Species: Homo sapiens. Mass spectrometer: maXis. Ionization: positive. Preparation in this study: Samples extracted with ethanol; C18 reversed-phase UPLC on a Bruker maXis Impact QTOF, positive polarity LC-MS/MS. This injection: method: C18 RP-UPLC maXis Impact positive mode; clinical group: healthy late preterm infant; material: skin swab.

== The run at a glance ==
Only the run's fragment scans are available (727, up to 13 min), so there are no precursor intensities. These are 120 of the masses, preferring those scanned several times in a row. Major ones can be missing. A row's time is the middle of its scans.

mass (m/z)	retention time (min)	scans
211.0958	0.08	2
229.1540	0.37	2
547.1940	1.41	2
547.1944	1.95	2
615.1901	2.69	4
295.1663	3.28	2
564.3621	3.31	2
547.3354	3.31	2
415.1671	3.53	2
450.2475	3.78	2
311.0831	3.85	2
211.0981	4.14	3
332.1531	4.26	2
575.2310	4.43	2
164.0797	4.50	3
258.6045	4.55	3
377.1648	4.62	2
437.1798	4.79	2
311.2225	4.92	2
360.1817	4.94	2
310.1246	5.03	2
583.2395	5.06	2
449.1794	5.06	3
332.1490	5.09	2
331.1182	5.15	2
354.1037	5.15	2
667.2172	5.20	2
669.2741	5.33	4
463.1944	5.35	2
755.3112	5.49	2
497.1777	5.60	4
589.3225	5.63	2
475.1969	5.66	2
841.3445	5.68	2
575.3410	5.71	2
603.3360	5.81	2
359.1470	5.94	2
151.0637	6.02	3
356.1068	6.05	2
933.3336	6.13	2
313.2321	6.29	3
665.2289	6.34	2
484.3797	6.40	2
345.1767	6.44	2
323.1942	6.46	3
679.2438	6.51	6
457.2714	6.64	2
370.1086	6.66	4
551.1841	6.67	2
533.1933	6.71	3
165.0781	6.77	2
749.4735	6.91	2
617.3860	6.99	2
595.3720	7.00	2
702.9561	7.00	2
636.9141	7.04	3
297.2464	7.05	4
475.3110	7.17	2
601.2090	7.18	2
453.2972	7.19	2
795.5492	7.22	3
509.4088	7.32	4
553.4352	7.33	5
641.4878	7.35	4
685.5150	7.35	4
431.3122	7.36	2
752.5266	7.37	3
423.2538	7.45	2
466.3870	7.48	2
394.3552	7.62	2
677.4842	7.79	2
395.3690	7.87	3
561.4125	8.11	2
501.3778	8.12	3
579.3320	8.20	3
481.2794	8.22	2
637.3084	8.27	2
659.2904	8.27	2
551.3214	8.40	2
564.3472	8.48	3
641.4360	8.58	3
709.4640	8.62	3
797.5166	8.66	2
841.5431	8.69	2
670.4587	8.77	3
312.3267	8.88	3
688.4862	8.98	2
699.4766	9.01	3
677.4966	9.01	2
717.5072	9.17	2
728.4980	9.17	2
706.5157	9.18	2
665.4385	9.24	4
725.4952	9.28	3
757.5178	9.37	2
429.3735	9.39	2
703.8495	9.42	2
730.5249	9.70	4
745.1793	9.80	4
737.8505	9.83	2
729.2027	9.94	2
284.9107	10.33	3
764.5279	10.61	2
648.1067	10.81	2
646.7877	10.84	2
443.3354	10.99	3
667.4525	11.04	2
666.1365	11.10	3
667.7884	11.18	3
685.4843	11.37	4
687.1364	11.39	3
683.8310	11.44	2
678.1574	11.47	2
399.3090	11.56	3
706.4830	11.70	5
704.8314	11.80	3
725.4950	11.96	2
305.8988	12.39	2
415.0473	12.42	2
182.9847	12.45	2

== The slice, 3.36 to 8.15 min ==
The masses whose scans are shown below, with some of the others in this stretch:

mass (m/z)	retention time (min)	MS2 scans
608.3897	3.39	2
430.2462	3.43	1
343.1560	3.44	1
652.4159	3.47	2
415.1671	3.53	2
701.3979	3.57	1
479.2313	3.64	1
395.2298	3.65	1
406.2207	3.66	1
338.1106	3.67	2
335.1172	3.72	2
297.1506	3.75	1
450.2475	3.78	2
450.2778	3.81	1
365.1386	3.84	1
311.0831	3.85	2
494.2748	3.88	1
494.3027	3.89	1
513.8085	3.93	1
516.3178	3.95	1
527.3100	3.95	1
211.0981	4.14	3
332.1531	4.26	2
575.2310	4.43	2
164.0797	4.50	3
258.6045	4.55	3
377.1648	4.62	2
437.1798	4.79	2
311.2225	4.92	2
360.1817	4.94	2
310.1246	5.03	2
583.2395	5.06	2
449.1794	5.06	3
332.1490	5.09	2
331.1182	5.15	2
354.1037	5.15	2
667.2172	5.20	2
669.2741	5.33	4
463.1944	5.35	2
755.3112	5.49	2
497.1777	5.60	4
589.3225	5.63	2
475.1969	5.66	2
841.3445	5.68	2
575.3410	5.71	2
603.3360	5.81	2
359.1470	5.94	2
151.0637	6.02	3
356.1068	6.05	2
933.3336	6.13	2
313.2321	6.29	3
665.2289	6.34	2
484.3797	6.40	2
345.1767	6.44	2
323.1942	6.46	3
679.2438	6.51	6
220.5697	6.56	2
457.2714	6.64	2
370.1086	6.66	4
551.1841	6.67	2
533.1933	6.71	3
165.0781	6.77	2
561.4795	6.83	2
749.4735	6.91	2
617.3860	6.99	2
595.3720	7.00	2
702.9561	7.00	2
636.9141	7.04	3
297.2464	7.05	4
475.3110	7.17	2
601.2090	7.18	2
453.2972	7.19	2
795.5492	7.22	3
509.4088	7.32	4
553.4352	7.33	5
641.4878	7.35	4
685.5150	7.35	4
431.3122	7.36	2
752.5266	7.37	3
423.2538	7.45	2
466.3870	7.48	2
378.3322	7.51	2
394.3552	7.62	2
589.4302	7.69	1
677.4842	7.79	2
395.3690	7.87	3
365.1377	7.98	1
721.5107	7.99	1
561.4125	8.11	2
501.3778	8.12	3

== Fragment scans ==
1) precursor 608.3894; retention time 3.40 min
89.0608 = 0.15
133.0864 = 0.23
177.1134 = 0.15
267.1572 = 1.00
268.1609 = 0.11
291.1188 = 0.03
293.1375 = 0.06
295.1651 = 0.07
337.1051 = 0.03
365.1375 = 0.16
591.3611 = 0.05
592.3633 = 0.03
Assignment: [M+NH4]+ of C26H54O14; best candidate, uncertain: HO-PEG13-OH, OCCOCCOCCOCCOCCOCCOCCOCCOCCOCCOCCOCCOCCO. (p = 0.69). Class: Organooxygen compounds.
Ranked candidates for C26H54O14 [M+NH4]+:
- HO-PEG13-OH, OCCOCCOCCOCCOCCOCCOCCOCCOCCOCCOCCOCCOCCO: 0.69
- other: 0.31
Fragment ions:
- 89.0608 C4H9O2+
- 133.0864 C6H13O3+
- 177.1134 C8H17O4+
- 267.1572 C15H23O4+
- 293.1375 C16H21O5+
- 591.3611 C26H55O14+

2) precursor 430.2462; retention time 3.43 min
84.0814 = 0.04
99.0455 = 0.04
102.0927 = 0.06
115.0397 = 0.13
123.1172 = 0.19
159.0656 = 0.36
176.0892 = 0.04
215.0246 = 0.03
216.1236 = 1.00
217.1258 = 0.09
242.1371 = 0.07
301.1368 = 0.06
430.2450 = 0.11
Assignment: [M+H]+ of C21H35NO8, probably COC(=O)CCC(=O)OCCN1C(C)(C)CC(OC(=O)CCC(=O)OC)CC1(C)C. (p = 0.78). Class: Carboxylic acids and derivatives.
Ranked candidates for C21H35NO8 [M+H]+:
- COC(=O)CCC(=O)OCCN1C(C)(C)CC(OC(=O)CCC(=O)OC)CC1(C)C: 0.78
- other: 0.22
Fragment ions:
- 84.0814 C5H10N+ tetrahydropyridinium (piperidine type)
- 102.0927 C5H12NO+
- 115.0397 C5H7O3+ from *C(=O)CCC(=O)OC
- 123.1172 C9H15+
- 159.0656 C7H11O4+ from *CCOC(=O)CCC(=O)OC
- 216.1236 C10H18NO4+
- 242.1371 C12H20NO4+
- 430.2450 C21H36NO8+ (precursor)

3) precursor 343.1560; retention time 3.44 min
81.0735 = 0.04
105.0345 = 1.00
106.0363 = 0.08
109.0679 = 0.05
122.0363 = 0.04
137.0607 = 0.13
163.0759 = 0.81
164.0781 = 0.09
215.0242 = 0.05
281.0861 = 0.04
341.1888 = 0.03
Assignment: [M+H]+ of C20H22O5; best candidate, uncertain: Di(propylene glycol) dibenzoate, CC(COCC(C)OC(=O)c1ccccc1)OC(=O)c1ccccc1. (p = 0.59). Class: Benzene and substituted derivatives.
Ranked candidates for C20H22O5 [M+H]+:
- Di(propylene glycol) dibenzoate, CC(COCC(C)OC(=O)c1ccccc1)OC(=O)c1ccccc1: 0.59
- 2-(2-benzoyloxypropoxy)propyl benzoate, CC(COC(=O)c1ccccc1)OCC(C)OC(=O)c1ccccc1: 0.11
- 3-(3-benzoyloxypropoxy)propyl benzoate, O=C(OCCCOCCCOC(=O)c1ccccc1)c1ccccc1: 0.10
- 2-(1-benzoyloxypropan-2-yloxy)propyl benzoate, CC(COC(=O)c1ccccc1)OC(C)COC(=O)c1ccccc1: 0.09
- other: 0.11
Fragment ions:
- 105.0345 C7H5O+
- 137.0607 C8H9O2+
- 163.0759 C10H11O2+

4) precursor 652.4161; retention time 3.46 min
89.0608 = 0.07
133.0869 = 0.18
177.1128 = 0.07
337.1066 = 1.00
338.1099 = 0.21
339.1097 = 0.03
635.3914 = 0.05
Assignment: Ion formula probably C28H62NO15+.

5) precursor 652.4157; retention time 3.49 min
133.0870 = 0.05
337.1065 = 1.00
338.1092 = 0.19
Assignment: Ion formula probably C28H62NO15+.

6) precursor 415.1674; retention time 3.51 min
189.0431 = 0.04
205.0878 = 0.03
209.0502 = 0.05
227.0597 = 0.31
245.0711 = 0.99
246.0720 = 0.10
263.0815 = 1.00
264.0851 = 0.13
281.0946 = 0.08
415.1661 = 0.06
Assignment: Tentative formulas, best first: C22H27N2O4S+, score 0.20.

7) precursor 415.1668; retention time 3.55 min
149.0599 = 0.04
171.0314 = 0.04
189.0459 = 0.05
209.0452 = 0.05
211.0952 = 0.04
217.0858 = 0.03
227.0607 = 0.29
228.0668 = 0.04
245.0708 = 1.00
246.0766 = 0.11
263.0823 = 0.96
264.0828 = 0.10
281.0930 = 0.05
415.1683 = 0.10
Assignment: Ion formula probably C30H23O2+. May be an in-source fragment. Some main peaks are unassigned, so the spectrum may be mixed.

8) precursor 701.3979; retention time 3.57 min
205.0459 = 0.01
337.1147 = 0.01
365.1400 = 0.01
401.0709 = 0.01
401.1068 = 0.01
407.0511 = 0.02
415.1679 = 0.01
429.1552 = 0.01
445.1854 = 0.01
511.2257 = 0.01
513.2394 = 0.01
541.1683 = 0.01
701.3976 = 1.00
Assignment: Ion formula probably C30H62NaO16+. This ion alone may not settle the call.

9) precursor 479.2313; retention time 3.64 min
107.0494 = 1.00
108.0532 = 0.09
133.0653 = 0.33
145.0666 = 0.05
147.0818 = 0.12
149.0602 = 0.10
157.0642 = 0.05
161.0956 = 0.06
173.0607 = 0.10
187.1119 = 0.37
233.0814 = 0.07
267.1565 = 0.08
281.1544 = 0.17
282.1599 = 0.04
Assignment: Ion C25H35O9+, likely [M+H]+ of C25H34O9; structure open. (p = 0.99).
Ranked candidates for C25H34O9 [M+H]+:
- OCC1OC(OC(CCc2ccc(O)cc2)CC(O)CCc2ccc(O)cc2)C(O)C(O)C1O: 0.23
- other: 0.77
Fragment ions:
- 107.0494 C7H7O+
- 133.0653 C9H9O+
- 145.0666 C10H9O+
- 147.0818 C10H11O+
- 149.0602 C9H9O2+
- 157.0642 C11H9O+
- 161.0956 C11H13O+
- 173.0607 C11H9O2+
- 187.1119 C13H15O+
- 233.0814 C13H13O4+
- 267.1565 C15H23O4+
- 281.1544 C19H21O2+

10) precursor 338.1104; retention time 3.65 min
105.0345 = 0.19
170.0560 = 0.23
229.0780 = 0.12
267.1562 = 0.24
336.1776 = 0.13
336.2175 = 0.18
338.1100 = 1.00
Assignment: Ion formula probably C18H18NaO5+. What was isolated is the M+1 isotope of that ion.

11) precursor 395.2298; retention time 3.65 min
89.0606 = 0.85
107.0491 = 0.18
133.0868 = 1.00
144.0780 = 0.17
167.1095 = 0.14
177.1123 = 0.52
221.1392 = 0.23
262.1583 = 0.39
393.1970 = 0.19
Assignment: Fragments with one fitting formula: 89.0606 C4H9O2+. Commonly read as 89.0606 (polyethylene glycol unit), though other structures fit. Tentative formulas, best first: C18H35O9+, score 0.30; C19H31N4O5+, score 0.08.

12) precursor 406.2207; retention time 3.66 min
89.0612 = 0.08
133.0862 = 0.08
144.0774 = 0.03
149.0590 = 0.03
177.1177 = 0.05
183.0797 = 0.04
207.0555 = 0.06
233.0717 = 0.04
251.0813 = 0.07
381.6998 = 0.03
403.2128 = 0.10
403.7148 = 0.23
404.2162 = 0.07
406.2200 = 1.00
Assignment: Ion formula probably C22H32NO6+. The call may need more than this one scan.

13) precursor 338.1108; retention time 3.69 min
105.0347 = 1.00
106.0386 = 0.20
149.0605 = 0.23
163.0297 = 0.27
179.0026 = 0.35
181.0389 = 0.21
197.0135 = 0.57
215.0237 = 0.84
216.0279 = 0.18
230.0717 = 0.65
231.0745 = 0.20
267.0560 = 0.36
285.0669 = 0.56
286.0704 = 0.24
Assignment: Ion formula probably C18H18NaO5+. What was isolated is the M+1 isotope of that ion.

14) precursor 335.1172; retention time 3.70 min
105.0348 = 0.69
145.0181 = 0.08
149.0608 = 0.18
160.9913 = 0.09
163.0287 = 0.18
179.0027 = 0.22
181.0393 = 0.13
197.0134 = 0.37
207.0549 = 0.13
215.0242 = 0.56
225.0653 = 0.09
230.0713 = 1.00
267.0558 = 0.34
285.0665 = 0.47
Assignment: Losses from the precursor: C5H8 to 267.0558. Tentative formulas, best first: C15H19N4O3S+, score 0.36.

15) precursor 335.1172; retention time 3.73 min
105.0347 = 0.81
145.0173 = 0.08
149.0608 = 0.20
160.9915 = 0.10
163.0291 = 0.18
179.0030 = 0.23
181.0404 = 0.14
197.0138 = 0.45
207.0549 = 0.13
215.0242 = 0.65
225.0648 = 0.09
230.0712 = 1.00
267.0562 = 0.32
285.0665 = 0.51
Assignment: Losses from the precursor: C5H8 to 267.0562. Tentative formulas, best first: C15H19N4O3S+, score 0.42.

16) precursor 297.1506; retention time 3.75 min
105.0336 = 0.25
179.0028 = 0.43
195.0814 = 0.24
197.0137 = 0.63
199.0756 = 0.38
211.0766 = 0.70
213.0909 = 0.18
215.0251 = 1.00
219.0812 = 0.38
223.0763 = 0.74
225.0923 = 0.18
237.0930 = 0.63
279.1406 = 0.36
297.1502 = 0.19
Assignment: Likely metal adduct ion. (p = 0.77)

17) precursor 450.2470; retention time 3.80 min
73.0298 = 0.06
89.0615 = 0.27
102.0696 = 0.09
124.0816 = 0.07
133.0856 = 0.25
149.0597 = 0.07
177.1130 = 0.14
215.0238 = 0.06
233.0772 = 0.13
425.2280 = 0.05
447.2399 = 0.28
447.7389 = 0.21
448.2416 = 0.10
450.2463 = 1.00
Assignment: Fragments with one fitting formula: 89.0615 C4H9O2+, 73.0298 C3H5O2+. Commonly read as 89.0615 (polyethylene glycol unit), though other structures fit.

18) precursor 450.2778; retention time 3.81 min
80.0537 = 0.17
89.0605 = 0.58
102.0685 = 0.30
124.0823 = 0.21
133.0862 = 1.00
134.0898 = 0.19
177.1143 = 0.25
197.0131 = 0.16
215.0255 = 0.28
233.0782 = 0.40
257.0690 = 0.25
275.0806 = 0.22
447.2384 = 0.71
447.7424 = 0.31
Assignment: Fragments with one fitting formula: 89.0605 C4H9O2+. Commonly read as 89.0605 (polyethylene glycol unit), though other structures fit.

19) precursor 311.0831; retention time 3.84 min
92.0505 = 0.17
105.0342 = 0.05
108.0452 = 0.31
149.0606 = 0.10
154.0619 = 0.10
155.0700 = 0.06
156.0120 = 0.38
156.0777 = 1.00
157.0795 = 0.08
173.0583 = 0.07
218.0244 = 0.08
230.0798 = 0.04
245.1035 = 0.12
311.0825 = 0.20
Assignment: [M+H]+ of C12H14N4O4S, probably Sulfadimethoxine, COc1cc(NS(=O)(=O)c2ccc(N)cc2)nc(OC)n1. (p = 0.78). Class: Benzene and substituted derivatives.
Ranked candidates for C12H14N4O4S [M+H]+:
- Sulfadimethoxine, COc1cc(NS(=O)(=O)c2ccc(N)cc2)nc(OC)n1: 0.78
- sulphamoprine, COc1cc(OC)nc(NS(=O)(=O)c2ccc(N)cc2)n1: 0.09
- Sulfadoxine, COc1ncnc(NS(=O)(=O)c2ccc(N)cc2)c1OC: 0.05
- other: 0.08
Fragment ions:
- 92.0505 C6H6N+ from *c1ccc(N)cc1
- 105.0342 C7H5O+
- 108.0452 C6H6NO+
- 149.0606 C9H9O2+
- 154.0619 C6H8N3O2+ from *Nc1cc(OC)nc(OC)n1
- 155.0700 C8H11O3+
- 156.0120 C6H6NO2S+ from *S(=O)(=O)c1ccc(N)cc1
- 156.0777 C6H10N3O2+ from *Nc1cc(OC)nc(OC)n1
- 218.0244 C6H8N3O4S+ from *S(=O)(=O)Nc1cc(OC)nc(OC)n1
- 245.1035 C12H13N4O2+
- 311.0825 C12H15N4O4S+ (precursor)

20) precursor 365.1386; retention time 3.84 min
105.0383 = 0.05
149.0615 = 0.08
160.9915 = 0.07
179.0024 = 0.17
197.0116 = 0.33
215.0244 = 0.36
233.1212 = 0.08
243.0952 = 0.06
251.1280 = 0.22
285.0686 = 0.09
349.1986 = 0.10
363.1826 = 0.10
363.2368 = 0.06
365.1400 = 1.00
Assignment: Ion formula probably C20H22NaO5+. This scan alone may not settle the call.

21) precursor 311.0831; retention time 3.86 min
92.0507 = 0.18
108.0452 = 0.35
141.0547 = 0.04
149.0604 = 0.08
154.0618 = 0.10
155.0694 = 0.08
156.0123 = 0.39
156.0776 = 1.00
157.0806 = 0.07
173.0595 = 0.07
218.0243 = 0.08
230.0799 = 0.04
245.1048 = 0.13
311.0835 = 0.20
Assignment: [M+H]+ of C12H14N4O4S, probably Sulfadimethoxine, COc1cc(NS(=O)(=O)c2ccc(N)cc2)nc(OC)n1. (p = 0.79). Class: Benzene and substituted derivatives.
Ranked candidates for C12H14N4O4S [M+H]+:
- Sulfadimethoxine, COc1cc(NS(=O)(=O)c2ccc(N)cc2)nc(OC)n1: 0.79
- sulphamoprine, COc1cc(OC)nc(NS(=O)(=O)c2ccc(N)cc2)n1: 0.09
- Sulfadoxine, COc1ncnc(NS(=O)(=O)c2ccc(N)cc2)c1OC: 0.05
- other: 0.07
Fragment ions:
- 92.0507 C6H6N+ from *c1ccc(N)cc1
- 108.0452 C6H6NO+
- 141.0547 C7H9O3+
- 149.0604 C9H9O2+
- 154.0618 C6H8N3O2+ from *Nc1cc(OC)nc(OC)n1
- 155.0694 C8H11O3+
- 156.0123 C6H6NO2S+ from *S(=O)(=O)c1ccc(N)cc1
- 156.0776 C6H10N3O2+ from *Nc1cc(OC)nc(OC)n1
- 218.0243 C6H8N3O4S+ from *S(=O)(=O)Nc1cc(OC)nc(OC)n1
- 245.1048 C12H13N4O2+
- 311.0835 C12H15N4O4S+ (precursor)

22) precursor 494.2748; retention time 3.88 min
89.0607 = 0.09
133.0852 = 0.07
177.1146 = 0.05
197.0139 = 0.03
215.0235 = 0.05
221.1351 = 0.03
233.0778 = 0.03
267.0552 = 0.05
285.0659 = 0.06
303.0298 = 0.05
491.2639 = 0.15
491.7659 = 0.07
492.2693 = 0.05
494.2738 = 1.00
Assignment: Ion formula probably C24H41NNaO8+. This ion alone may not settle the call.

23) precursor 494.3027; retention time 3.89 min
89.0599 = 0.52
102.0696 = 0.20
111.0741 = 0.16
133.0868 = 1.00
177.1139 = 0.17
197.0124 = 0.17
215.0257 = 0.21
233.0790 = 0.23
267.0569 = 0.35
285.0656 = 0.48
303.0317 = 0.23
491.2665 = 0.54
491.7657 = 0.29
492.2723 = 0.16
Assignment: Fragments with one fitting formula: 89.0599 C4H9O2+. Commonly read as 89.0599 (polyethylene glycol unit), though other structures fit.

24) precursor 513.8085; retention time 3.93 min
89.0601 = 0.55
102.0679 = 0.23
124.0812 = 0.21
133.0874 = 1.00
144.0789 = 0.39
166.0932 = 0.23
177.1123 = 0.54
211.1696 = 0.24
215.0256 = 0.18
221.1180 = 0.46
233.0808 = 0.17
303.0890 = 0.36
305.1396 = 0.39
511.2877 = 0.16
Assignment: Fragments with one fitting formula: 89.0601 C4H9O2+. Commonly read as 89.0601 (polyethylene glycol unit), though other structures fit.

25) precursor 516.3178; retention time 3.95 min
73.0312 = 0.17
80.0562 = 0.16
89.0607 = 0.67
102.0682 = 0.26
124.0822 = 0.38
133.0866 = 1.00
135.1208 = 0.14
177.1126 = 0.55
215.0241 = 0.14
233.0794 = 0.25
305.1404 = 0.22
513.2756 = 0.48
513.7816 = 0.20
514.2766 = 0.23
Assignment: Ion formula probably C26H46NO9+. This scan alone may not settle the call. (p = 0.71).
Fragment ions:
- 89.0607 C4H9O2+
- 133.0866 C6H13O3+
- 177.1126 C8H17O4+
- 233.0794 C13H13O4+

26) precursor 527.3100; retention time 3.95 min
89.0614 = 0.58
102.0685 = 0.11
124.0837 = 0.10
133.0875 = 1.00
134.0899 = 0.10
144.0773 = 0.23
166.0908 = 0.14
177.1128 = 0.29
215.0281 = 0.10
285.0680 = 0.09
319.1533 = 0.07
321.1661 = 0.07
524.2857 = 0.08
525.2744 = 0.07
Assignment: Ion formula probably C24H47O12+. (p = 0.54).
Fragment ions:
- 89.0614 C4H9O2+
- 133.0875 C6H13O3+
- 177.1128 C8H17O4+

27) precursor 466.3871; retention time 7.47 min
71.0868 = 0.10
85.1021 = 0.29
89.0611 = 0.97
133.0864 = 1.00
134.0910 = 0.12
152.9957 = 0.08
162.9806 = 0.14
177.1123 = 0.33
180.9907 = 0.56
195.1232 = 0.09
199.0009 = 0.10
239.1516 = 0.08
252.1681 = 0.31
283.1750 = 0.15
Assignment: Fragments with one fitting formula: 89.0611 C4H9O2+, 85.1021 C6H13+, 71.0868 C5H11+. Commonly read as 89.0611 (polyethylene glycol unit), though other structures fit.

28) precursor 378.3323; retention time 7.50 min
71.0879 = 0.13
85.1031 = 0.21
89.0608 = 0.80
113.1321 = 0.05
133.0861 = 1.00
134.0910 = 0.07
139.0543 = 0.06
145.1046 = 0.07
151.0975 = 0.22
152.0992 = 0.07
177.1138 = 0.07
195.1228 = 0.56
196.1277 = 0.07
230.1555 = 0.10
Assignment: Fragments with one fitting formula: 113.1321 C8H17+, 89.0608 C4H9O2+, 85.1031 C6H13+. Commonly read as 89.0608 (polyethylene glycol unit), though other structures fit.

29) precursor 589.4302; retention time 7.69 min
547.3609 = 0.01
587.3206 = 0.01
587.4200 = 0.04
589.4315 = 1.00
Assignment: Ion formula C30H62NaO9+; adduct and structure open. This ion alone may not settle the call.

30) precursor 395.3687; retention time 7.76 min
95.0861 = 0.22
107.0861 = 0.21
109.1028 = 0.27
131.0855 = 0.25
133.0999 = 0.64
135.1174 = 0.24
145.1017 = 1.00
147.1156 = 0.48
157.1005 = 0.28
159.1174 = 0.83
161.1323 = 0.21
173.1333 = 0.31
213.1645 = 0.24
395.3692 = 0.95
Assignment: Ion C29H47+, likely [M+H-2H2O]+ of C29H50O2; structure open. (p = 0.89). Class: Steroids and steroid derivatives.
Fragment ions:
- 95.0861 C7H11+
- 107.0861 C8H11+
- 109.1028 C8H13+
- 131.0855 C10H11+
- 133.0999 C10H13+
- 135.1174 C10H15+
- 145.1017 C11H13+
- 147.1156 C11H15+
- 157.1005 C12H13+
- 159.1174 C12H15+
- 161.1323 C12H17+
- 173.1333 C13H17+
- 213.1645 C16H21+
- 395.3692 C29H47+ (precursor)

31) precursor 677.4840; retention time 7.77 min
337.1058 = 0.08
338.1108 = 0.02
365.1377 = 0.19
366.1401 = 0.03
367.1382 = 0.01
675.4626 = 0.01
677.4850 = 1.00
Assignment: Ion formula probably C34H70NaO11+. This ion alone may not settle the call.

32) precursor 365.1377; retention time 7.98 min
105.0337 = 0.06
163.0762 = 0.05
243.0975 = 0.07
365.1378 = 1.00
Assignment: Ion C20H22NaO5+, likely [M+Na]+ of C20H22O5; structure open. (p = 0.88). Class: Benzene and substituted derivatives. This scan alone may not settle the call.
Ranked candidates for C20H22O5 [M+Na]+:
- Di(propylene glycol) dibenzoate, CC(COCC(C)OC(=O)c1ccccc1)OC(=O)c1ccccc1: 0.18
- 2-(2-benzoyloxypropoxy)propyl benzoate, CC(COC(=O)c1ccccc1)OCC(C)OC(=O)c1ccccc1: 0.14
- 1-(1-benzoyloxypropoxy)propyl benzoate, CCC(OC(=O)c1ccccc1)OC(CC)OC(=O)c1ccccc1: 0.06
- 3-(3-benzoyloxypropoxy)propyl benzoate, O=C(OCCCOCCCOC(=O)c1ccccc1)c1ccccc1: 0.03
- other: 0.59
Fragment ions:
- 105.0337 C7H5O+
- 163.0762 C10H11O2+
- 243.0975 C13H16NaO3+
- 365.1378 C20H22NaO5+ (precursor)

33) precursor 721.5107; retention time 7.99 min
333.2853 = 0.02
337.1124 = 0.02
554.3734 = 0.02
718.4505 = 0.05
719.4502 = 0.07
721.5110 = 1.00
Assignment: Ion formula probably C36H74NaO12+. This ion alone may not settle the call.

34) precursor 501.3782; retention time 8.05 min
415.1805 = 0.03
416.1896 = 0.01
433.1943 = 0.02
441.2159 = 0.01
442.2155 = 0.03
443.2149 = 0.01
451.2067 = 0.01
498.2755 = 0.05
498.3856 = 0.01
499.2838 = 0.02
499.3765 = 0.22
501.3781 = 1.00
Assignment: Ion formula probably C26H54NaO7+. This ion alone may not settle the call.

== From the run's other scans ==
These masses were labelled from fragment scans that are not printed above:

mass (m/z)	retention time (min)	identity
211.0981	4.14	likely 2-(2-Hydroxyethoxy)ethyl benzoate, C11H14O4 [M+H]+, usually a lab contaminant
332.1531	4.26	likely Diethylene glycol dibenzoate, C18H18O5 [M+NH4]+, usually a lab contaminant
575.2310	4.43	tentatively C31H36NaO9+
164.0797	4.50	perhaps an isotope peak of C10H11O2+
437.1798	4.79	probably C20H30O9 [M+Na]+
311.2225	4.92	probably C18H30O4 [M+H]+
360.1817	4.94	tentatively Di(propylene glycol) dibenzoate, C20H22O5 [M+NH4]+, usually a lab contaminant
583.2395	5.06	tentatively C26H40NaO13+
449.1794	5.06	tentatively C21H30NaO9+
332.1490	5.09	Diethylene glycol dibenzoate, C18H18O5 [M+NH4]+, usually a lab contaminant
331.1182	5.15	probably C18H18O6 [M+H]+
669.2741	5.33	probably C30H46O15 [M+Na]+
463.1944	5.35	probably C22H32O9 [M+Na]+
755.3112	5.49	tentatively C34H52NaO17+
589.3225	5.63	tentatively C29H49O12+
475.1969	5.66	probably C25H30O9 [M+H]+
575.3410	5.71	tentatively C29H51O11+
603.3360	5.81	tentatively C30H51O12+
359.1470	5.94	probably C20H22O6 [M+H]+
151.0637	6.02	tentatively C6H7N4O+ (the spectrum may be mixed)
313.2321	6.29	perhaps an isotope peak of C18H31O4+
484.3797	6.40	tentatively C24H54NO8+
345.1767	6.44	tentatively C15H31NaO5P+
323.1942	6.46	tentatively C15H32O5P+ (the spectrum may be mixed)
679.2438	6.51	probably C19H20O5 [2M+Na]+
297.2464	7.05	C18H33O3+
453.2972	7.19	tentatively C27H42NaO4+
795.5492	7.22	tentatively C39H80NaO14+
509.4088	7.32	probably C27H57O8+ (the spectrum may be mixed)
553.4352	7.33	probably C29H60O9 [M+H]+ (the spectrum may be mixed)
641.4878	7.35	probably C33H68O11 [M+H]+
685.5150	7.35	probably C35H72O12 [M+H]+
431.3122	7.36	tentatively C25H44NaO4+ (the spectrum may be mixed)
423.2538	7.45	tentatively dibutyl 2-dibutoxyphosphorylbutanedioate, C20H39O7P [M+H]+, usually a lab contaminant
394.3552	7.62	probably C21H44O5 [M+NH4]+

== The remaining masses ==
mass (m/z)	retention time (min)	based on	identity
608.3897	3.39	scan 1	tentatively HO-PEG13-OH, C26H54O14 [M+NH4]+, usually a lab contaminant
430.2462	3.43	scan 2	likely COC(=O)CCC(=O)OCCN1C(C)(C)CC(OC(=O)CCC(=O)OC)CC1(C)C, C21H35NO8 [M+H]+, usually a lab contaminant
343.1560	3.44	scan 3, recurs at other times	tentatively Di(propylene glycol) dibenzoate, C20H22O5 [M+H]+, usually a lab contaminant (perhaps background, or a peak's tail)
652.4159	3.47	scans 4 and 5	tentatively C28H62NO15+
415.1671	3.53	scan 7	tentatively C30H23O2+ (the spectrum may be mixed)
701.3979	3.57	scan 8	tentatively C30H62NaO16+
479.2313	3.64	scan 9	probably C25H34O9 [M+H]+
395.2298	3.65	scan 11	unlabelled
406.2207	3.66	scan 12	tentatively C22H32NO6+
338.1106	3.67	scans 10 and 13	perhaps an isotope peak of C18H18NaO5+
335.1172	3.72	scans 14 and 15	unlabelled
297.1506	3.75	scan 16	probably a metal adduct ion
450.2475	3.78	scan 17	unlabelled
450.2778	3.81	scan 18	unlabelled
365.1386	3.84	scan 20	tentatively C20H22NaO5+
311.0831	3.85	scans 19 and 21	likely Sulfadimethoxine, C12H14N4O4S [M+H]+, often an added standard
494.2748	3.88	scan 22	tentatively C24H41NNaO8+
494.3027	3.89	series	likely a PEG-type polymer or detergent, one of a series 44.026 Da apart in neutral mass
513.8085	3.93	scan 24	unlabelled
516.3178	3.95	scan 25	tentatively C26H46NO9+, in a PEG-type series, so probably a contaminant
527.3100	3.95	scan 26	tentatively C24H47O12+
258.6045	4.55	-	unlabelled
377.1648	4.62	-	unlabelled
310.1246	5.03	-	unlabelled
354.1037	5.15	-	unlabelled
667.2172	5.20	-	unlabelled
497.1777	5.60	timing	probably [M+Na]+ of the molecule that gives 475.1969 (C25H30O9)
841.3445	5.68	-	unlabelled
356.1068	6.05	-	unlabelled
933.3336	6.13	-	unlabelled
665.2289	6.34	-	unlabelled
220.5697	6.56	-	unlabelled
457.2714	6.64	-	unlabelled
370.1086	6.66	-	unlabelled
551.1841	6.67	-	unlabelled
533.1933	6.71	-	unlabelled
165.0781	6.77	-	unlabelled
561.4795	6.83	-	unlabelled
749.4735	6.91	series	likely a PEG-type polymer or detergent, one of a series 44.026 Da apart in neutral mass
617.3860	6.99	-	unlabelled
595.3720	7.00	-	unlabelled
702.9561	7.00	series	likely a PEG-type polymer or detergent, one of a series 44.026 Da apart in neutral mass
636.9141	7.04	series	likely a PEG-type polymer or detergent, one of a series 44.026 Da apart in neutral mass
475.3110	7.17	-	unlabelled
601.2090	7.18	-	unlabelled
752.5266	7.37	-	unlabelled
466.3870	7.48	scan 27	unlabelled
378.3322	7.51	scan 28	unlabelled
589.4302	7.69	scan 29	probably C30H62NaO9+
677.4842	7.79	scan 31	tentatively C34H70NaO11+
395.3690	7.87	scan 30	probably C29H50O2 [M+H-2H2O]+
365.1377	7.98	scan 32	probably C20H22O5 [M+Na]+
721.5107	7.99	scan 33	tentatively C36H74NaO12+
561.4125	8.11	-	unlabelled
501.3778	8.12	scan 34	tentatively C26H54NaO7+

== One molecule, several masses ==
- At 5.66 min, 2 masses probably come from one molecule, C25H30O9: 475.1969 [M+H]+ and 497.1777 [M+Na]+.